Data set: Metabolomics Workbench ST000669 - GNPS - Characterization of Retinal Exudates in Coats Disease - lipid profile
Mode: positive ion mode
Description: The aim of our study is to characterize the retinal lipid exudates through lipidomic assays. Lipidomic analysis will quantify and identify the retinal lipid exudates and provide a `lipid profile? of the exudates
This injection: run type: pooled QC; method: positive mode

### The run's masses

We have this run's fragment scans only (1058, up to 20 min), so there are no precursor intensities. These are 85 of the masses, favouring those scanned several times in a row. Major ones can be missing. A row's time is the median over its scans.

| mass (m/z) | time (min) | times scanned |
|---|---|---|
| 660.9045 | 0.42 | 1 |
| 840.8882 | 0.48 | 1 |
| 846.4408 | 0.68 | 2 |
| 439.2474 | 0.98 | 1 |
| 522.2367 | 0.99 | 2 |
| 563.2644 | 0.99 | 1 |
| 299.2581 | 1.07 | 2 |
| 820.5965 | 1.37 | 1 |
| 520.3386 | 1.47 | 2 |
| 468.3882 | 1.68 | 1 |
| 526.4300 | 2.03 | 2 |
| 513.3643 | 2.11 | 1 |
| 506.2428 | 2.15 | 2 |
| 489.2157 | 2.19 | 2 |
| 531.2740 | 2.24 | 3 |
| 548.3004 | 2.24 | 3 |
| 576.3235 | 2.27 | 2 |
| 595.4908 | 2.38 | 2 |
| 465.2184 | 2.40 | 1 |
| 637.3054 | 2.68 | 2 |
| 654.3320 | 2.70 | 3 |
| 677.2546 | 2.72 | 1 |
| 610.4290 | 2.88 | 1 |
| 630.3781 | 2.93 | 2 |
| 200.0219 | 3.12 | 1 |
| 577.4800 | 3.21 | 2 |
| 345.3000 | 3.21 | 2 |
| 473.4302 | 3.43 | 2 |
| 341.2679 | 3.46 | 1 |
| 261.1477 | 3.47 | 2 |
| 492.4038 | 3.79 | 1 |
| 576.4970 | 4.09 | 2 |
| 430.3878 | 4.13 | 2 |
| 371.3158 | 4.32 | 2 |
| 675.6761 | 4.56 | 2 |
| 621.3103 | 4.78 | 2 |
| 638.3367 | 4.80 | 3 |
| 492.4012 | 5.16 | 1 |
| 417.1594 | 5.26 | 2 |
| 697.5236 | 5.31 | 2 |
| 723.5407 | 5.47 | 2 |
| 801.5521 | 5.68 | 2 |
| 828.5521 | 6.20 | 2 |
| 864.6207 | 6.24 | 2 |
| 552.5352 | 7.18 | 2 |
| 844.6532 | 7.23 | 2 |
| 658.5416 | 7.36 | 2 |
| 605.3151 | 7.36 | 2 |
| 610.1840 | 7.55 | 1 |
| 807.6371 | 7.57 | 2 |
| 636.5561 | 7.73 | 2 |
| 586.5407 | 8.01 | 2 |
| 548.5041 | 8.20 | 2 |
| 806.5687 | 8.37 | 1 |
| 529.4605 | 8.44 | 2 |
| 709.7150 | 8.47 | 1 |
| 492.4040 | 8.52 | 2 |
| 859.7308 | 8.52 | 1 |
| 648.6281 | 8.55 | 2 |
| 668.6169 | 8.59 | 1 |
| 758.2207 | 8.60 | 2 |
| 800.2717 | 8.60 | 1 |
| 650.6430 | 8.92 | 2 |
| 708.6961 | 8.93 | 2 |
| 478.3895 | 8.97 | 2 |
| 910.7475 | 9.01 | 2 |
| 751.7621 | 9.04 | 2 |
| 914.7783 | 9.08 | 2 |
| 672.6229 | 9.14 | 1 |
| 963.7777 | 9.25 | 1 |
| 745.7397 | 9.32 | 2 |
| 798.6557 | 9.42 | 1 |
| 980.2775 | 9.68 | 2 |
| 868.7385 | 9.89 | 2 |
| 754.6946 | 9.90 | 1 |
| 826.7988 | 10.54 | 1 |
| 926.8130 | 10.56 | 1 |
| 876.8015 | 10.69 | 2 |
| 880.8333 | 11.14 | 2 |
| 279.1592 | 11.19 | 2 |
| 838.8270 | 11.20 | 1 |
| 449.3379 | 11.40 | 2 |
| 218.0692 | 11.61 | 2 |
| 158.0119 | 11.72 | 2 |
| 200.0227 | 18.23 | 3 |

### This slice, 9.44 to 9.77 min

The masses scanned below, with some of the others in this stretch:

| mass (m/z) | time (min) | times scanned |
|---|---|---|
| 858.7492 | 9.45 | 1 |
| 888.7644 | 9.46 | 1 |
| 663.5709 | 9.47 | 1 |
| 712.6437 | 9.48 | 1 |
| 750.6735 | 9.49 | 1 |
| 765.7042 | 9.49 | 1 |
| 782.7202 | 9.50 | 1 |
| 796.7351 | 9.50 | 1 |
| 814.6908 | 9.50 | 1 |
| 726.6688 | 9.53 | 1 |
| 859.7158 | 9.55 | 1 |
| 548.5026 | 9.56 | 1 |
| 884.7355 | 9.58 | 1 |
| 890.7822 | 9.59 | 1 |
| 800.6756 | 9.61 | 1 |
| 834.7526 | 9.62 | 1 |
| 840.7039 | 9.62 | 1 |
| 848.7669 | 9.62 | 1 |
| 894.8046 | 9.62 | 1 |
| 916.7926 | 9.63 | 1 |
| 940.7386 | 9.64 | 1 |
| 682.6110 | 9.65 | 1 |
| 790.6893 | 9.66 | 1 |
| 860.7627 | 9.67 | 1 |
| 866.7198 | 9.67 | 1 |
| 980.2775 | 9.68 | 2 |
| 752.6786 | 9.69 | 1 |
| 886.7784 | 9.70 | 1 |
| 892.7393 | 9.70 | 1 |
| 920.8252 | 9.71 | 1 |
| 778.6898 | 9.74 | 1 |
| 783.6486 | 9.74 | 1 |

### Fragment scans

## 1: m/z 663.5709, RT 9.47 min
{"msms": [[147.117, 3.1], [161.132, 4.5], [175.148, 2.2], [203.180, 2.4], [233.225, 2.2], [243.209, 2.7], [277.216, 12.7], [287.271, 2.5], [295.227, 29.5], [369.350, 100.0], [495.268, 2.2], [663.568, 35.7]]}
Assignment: Ion C45H75O3+, likely [M+H]+ of C45H74O3; structure open.
Assigned peaks:
m/z 161.132 C12H17+
m/z 277.216 C18H29O2+
m/z 295.227 C18H31O3+
m/z 369.350 C27H45+
m/z 663.568 C45H75O3+ (precursor)
Structure candidates for C45H74O3 [M+H]+, most likely first:
CCCCCc1oc(CCCCCCC(=O)OC2CCC3(C)C(=CCC4C3CCC3(C)C(C(C)CCCC(C)C)CCC43)C2)c(C)c1C 14%
none of these 86%

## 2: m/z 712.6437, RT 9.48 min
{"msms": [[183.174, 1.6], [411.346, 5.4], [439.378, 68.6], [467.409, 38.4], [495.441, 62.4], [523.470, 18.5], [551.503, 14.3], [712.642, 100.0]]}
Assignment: Lipid: TG 40:0 (C43H82O6, [M+NH4]+). Only the total of carbons and double bonds is known.
Assigned peaks:
m/z 411.346 C25H47O4+
m/z 439.378 C27H51O4+
m/z 467.409 C29H55O4+
m/z 495.441 C31H59O4+
m/z 523.470 C33H63O4+
m/z 551.503 C35H67O4+
m/z 712.642 C43H86NO6+ (precursor)

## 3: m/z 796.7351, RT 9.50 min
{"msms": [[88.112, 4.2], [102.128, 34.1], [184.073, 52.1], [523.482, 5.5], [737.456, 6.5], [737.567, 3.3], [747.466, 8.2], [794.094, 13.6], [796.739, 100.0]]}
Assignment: Small ions: 102.128 C6H16N+, 88.112 C5H14N+. Formula: undetermined. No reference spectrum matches.

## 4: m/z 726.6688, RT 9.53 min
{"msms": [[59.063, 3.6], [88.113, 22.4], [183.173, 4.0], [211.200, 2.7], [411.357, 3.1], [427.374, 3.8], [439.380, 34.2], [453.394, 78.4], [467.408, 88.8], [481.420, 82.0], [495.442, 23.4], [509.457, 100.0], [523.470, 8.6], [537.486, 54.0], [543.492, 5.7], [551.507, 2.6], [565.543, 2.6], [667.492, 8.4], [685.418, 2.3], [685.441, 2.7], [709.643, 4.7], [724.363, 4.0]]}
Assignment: Small ions: 88.113 C5H14N+. Formula candidates: C43H88N3O5+, score 0.30. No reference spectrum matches.

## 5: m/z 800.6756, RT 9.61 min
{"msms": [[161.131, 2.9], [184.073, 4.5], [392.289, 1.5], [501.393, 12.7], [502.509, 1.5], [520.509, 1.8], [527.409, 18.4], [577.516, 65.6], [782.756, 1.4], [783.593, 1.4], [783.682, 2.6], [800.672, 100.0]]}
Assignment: Tentative composition C50H90NO6+.
Assigned peaks:
m/z 501.393 C32H53O4+
m/z 527.409 C34H55O4+
m/z 577.516 C37H69O4+
m/z 800.672 C50H90NO6+ (precursor)

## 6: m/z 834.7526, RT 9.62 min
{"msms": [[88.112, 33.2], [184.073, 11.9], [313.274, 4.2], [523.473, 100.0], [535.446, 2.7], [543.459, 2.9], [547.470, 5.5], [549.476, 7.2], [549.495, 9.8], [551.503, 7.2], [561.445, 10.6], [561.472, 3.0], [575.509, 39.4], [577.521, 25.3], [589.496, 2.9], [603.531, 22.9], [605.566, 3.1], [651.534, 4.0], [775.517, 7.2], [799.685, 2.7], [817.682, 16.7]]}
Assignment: Tentative composition C52H100NO6+.
Assigned peaks:
m/z 313.274 C19H37O3+
m/z 523.473 C33H63O4+
m/z 547.470 C35H63O4+
m/z 551.503 C35H67O4+
m/z 577.521 C37H69O4+
m/z 603.531 C39H71O4+

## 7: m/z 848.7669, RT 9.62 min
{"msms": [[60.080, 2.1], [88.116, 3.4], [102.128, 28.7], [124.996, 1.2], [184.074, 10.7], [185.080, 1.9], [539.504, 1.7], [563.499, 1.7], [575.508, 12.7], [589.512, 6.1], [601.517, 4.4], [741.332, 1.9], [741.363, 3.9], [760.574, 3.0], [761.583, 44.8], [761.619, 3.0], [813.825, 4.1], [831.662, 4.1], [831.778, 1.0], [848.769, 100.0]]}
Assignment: Precursor ion composition C53H102NO6+; no structure assigned.
Assigned peaks:
m/z 60.080 C3H10N+
m/z 102.128 C6H16N+
m/z 848.769 C53H102NO6+ (precursor)

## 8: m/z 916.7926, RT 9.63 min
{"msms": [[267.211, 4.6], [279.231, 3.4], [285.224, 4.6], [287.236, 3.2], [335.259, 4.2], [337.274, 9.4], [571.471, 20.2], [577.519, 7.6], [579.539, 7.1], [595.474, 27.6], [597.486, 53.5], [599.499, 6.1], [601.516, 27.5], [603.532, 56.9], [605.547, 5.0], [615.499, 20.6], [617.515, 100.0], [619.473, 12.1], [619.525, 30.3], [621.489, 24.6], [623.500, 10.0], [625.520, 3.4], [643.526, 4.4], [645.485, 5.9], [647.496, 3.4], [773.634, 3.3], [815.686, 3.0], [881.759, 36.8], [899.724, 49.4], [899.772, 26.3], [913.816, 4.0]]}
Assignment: Ion C57H106NO7+, likely [M+NH4]+ of C57H102O7; structure open.
Assigned peaks:
m/z 267.211 C20H27+
m/z 335.259 C21H35O3+
m/z 337.274 C21H37O3+
m/z 571.471 C37H63O4+
m/z 577.519 C37H69O4+
m/z 599.499 C39H67O4+
m/z 601.516 C39H69O4+
m/z 603.532 C39H71O4+
m/z 605.547 C39H73O4+
m/z 615.499 C39H67O5+
m/z 617.515 C39H69O5+
m/z 619.525 C39H71O5+
m/z 643.526 C41H71O5+
m/z 881.759 C57H101O6+
m/z 899.772 C57H103O7+

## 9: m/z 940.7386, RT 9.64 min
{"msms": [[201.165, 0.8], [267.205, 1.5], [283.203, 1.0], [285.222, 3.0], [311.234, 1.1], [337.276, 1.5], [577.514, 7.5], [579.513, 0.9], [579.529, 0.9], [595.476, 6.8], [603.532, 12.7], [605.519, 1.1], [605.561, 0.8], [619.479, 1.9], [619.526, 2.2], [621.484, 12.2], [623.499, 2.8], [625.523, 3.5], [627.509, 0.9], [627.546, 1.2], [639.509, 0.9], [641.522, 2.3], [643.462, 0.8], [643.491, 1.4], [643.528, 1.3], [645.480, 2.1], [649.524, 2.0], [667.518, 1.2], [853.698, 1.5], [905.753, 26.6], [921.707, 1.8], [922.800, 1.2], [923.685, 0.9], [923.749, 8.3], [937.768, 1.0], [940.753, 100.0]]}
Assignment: Ion formula C61H98NO6+; adduct and structure open.

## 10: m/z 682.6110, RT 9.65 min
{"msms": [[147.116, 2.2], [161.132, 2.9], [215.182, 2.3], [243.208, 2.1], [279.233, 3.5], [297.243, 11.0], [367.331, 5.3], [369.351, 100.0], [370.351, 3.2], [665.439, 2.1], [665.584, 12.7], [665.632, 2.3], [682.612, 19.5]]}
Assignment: Lipid CE 18:2;O (C45H76O3, [M+NH4]+); chains and positions are not fixed.
Assigned peaks:
m/z 297.243 C18H33O3+
m/z 369.351 C27H45+
m/z 665.584 C45H77O3+
m/z 682.612 C45H80NO3+ (precursor)

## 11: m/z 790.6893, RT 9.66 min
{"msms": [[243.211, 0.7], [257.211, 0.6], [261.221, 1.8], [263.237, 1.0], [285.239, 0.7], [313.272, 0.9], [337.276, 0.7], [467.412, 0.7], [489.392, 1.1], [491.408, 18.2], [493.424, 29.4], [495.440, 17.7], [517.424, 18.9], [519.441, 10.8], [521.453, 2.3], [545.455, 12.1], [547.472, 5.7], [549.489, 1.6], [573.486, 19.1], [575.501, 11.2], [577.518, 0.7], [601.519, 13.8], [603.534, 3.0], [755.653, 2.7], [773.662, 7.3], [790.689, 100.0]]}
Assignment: Level 3: TG 46:3 | C49H88O6 | [M+NH4]+. Sum composition; the individual chains are not resolved.
Assigned peaks:
m/z 261.221 C18H29O+
m/z 491.408 C31H55O4+
m/z 493.424 C31H57O4+
m/z 495.440 C31H59O4+
m/z 517.424 C33H57O4+
m/z 519.441 C33H59O4+
m/z 521.453 C33H61O4+
m/z 545.455 C35H61O4+
m/z 547.472 C35H63O4+
m/z 549.489 C35H65O4+
m/z 573.486 C37H65O4+
m/z 575.501 C37H67O4+
m/z 601.519 C39H69O4+
m/z 603.534 C39H71O4+
m/z 755.653 C49H87O5+
m/z 773.662 C49H89O6+
m/z 790.689 C49H92NO6+ (precursor)

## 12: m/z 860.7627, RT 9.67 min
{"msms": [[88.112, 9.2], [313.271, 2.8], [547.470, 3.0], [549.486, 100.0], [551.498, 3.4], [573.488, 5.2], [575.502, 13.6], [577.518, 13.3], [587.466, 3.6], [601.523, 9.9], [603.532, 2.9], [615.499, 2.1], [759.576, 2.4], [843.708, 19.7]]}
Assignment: Ion C54H102NO6+, likely [M+NH4]+ of C54H98O6; structure open.
Assigned peaks:
m/z 549.486 C35H65O4+
m/z 573.488 C37H65O4+
m/z 575.502 C37H67O4+
m/z 577.518 C37H69O4+
m/z 601.523 C39H69O4+

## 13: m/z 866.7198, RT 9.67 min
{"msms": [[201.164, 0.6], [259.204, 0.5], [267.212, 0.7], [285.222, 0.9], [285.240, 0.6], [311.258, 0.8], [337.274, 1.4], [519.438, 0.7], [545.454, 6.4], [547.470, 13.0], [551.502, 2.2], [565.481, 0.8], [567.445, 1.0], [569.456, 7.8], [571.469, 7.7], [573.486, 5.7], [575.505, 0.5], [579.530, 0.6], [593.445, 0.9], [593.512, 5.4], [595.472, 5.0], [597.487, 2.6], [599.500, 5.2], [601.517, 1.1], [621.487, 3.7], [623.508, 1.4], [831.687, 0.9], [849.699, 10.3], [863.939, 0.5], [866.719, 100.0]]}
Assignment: [M+NH4]+ of TG 52:7, C55H92O6 (rule-based lipid annotation). Only the total of carbons and double bonds is known.
Assigned peaks:
m/z 201.164 C15H21+
m/z 259.204 C18H27O+
m/z 267.212 C20H27+
m/z 285.222 C20H29O+
m/z 285.240 C17H33O3+
m/z 311.258 C19H35O3+
m/z 337.274 C21H37O3+
m/z 519.438 C33H59O4+
m/z 545.454 C35H61O4+
m/z 547.470 C35H63O4+
m/z 551.502 C35H67O4+
m/z 565.481 C35H65O5+
m/z 567.445 C37H59O4+
m/z 569.456 C37H61O4+
m/z 571.469 C37H63O4+
m/z 573.486 C37H65O4+
m/z 575.505 C37H67O4+
m/z 593.512 C37H69O5+
m/z 595.472 C39H63O4+
m/z 597.487 C39H65O4+
m/z 599.500 C39H67O4+
m/z 601.517 C39H69O4+
m/z 621.487 C41H65O4+
m/z 623.508 C41H67O4+
m/z 831.687 C55H91O5+
m/z 849.699 C55H93O6+
m/z 866.719 C55H96NO6+ (precursor)

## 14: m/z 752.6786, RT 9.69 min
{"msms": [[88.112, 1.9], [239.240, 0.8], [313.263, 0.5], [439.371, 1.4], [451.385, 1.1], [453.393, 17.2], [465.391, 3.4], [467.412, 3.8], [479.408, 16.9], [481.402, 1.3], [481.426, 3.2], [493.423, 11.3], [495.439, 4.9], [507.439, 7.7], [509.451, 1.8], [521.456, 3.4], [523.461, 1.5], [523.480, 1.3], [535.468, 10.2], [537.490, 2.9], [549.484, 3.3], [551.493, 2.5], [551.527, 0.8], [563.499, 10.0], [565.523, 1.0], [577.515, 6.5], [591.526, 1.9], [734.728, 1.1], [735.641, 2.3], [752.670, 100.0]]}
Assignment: Ion formula C46H90NO6+; adduct and structure open. Likely class: Glycerolipids.
Assigned peaks:
m/z 453.393 C28H53O4+
m/z 465.391 C29H53O4+
m/z 467.412 C29H55O4+
m/z 479.408 C30H55O4+
m/z 481.426 C30H57O4+
m/z 493.423 C31H57O4+
m/z 495.439 C31H59O4+
m/z 507.439 C32H59O4+
m/z 521.456 C33H61O4+
m/z 537.490 C34H65O4+
m/z 549.484 C35H65O4+
m/z 563.499 C36H67O4+
m/z 565.523 C36H69O4+
m/z 577.515 C37H69O4+
m/z 591.526 C37H69NO4+•
m/z 752.670 C46H90NO6+ (precursor)

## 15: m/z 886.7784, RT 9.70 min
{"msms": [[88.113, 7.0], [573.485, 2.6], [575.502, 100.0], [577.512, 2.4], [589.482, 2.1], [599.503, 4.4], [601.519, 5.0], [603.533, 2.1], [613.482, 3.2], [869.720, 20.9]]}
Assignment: Ion C56H104NO6+, likely [M+NH4]+ of C56H100O6; structure open. Likely class: Glycerolipids.
Assigned peaks:
m/z 575.502 C37H67O4+
m/z 599.503 C39H67O4+
m/z 601.519 C39H69O4+

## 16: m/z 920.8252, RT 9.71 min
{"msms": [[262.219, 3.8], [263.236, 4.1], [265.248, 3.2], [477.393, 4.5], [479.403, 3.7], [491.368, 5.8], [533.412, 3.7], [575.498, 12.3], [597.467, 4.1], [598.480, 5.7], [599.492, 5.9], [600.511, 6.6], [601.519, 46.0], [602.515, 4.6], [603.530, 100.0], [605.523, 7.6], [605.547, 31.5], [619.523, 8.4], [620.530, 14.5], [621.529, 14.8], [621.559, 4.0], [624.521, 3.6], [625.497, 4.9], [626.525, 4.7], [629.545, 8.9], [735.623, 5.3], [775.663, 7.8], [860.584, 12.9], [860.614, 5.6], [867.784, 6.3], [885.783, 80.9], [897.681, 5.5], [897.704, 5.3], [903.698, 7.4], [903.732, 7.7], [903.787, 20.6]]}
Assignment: Tentative composition C57H110NO7+.

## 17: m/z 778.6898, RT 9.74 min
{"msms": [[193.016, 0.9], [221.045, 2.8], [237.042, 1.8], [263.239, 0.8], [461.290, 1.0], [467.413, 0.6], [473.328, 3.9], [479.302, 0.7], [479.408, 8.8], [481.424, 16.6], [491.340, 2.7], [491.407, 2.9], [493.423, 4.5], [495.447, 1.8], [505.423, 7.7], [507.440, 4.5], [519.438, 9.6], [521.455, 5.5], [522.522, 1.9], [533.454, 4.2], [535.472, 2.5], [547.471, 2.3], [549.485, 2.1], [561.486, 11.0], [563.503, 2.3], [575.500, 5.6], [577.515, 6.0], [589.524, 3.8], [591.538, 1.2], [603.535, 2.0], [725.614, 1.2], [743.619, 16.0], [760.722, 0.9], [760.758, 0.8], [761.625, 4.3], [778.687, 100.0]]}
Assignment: Ion formula C48H92NO6+; adduct and structure open. Likely class: Glycerolipids.
Assigned peaks:
m/z 263.239 C18H31O+
m/z 479.408 C30H55O4+
m/z 481.424 C30H57O4+
m/z 491.407 C31H55O4+
m/z 493.423 C31H57O4+
m/z 505.423 C32H57O4+
m/z 507.440 C32H59O4+
m/z 519.438 C33H59O4+
m/z 521.455 C33H61O4+
m/z 522.522 C34H68NO2+
m/z 533.454 C34H61O4+
m/z 535.472 C34H63O4+
m/z 547.471 C35H63O4+
m/z 549.485 C35H65O4+
m/z 561.486 C36H65O4+
m/z 563.503 C36H67O4+
m/z 575.500 C37H67O4+
m/z 577.515 C37H69O4+
m/z 591.538 C38H71O4+
m/z 603.535 C39H71O4+
m/z 778.687 C48H92NO6+ (precursor)

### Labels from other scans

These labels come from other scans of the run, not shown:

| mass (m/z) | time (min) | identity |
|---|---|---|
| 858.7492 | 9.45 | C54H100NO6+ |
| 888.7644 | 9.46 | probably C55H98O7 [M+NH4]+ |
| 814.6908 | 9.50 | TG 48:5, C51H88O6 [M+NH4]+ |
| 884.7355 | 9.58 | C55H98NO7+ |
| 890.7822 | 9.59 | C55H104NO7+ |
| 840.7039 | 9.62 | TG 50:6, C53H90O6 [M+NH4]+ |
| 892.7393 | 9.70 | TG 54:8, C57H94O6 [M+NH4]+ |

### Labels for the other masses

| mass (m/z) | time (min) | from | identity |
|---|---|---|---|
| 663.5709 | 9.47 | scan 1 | probably C45H74O3 [M+H]+ |
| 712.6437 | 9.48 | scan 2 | TG 40:0, C43H82O6 [M+NH4]+ |
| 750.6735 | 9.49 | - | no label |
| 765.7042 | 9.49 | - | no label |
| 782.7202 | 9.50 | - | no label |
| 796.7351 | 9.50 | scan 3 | no label |
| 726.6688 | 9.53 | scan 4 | no label |
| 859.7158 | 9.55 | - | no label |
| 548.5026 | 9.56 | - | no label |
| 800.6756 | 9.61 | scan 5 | tentatively C50H90NO6+ |
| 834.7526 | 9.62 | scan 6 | tentatively C52H100NO6+ |
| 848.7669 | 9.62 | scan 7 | C53H102NO6+ |
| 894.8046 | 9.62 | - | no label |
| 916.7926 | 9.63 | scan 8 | probably C57H102O7 [M+NH4]+ |
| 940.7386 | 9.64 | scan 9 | probably C61H98NO6+ |
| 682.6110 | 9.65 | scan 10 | CE 18:2;O, C45H76O3 [M+NH4]+ |
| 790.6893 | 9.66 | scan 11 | TG 46:3, C49H88O6 [M+NH4]+ |
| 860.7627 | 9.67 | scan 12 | probably C54H98O6 [M+NH4]+ |
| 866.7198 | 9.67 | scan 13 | TG 52:7, C55H92O6 [M+NH4]+ |
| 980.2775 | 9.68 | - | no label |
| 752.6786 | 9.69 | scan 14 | C46H90NO6+ |
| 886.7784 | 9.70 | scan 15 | probably C56H100O6 [M+NH4]+ |
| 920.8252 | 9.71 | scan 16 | tentatively C57H110NO7+ |
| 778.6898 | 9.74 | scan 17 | C48H92NO6+ |
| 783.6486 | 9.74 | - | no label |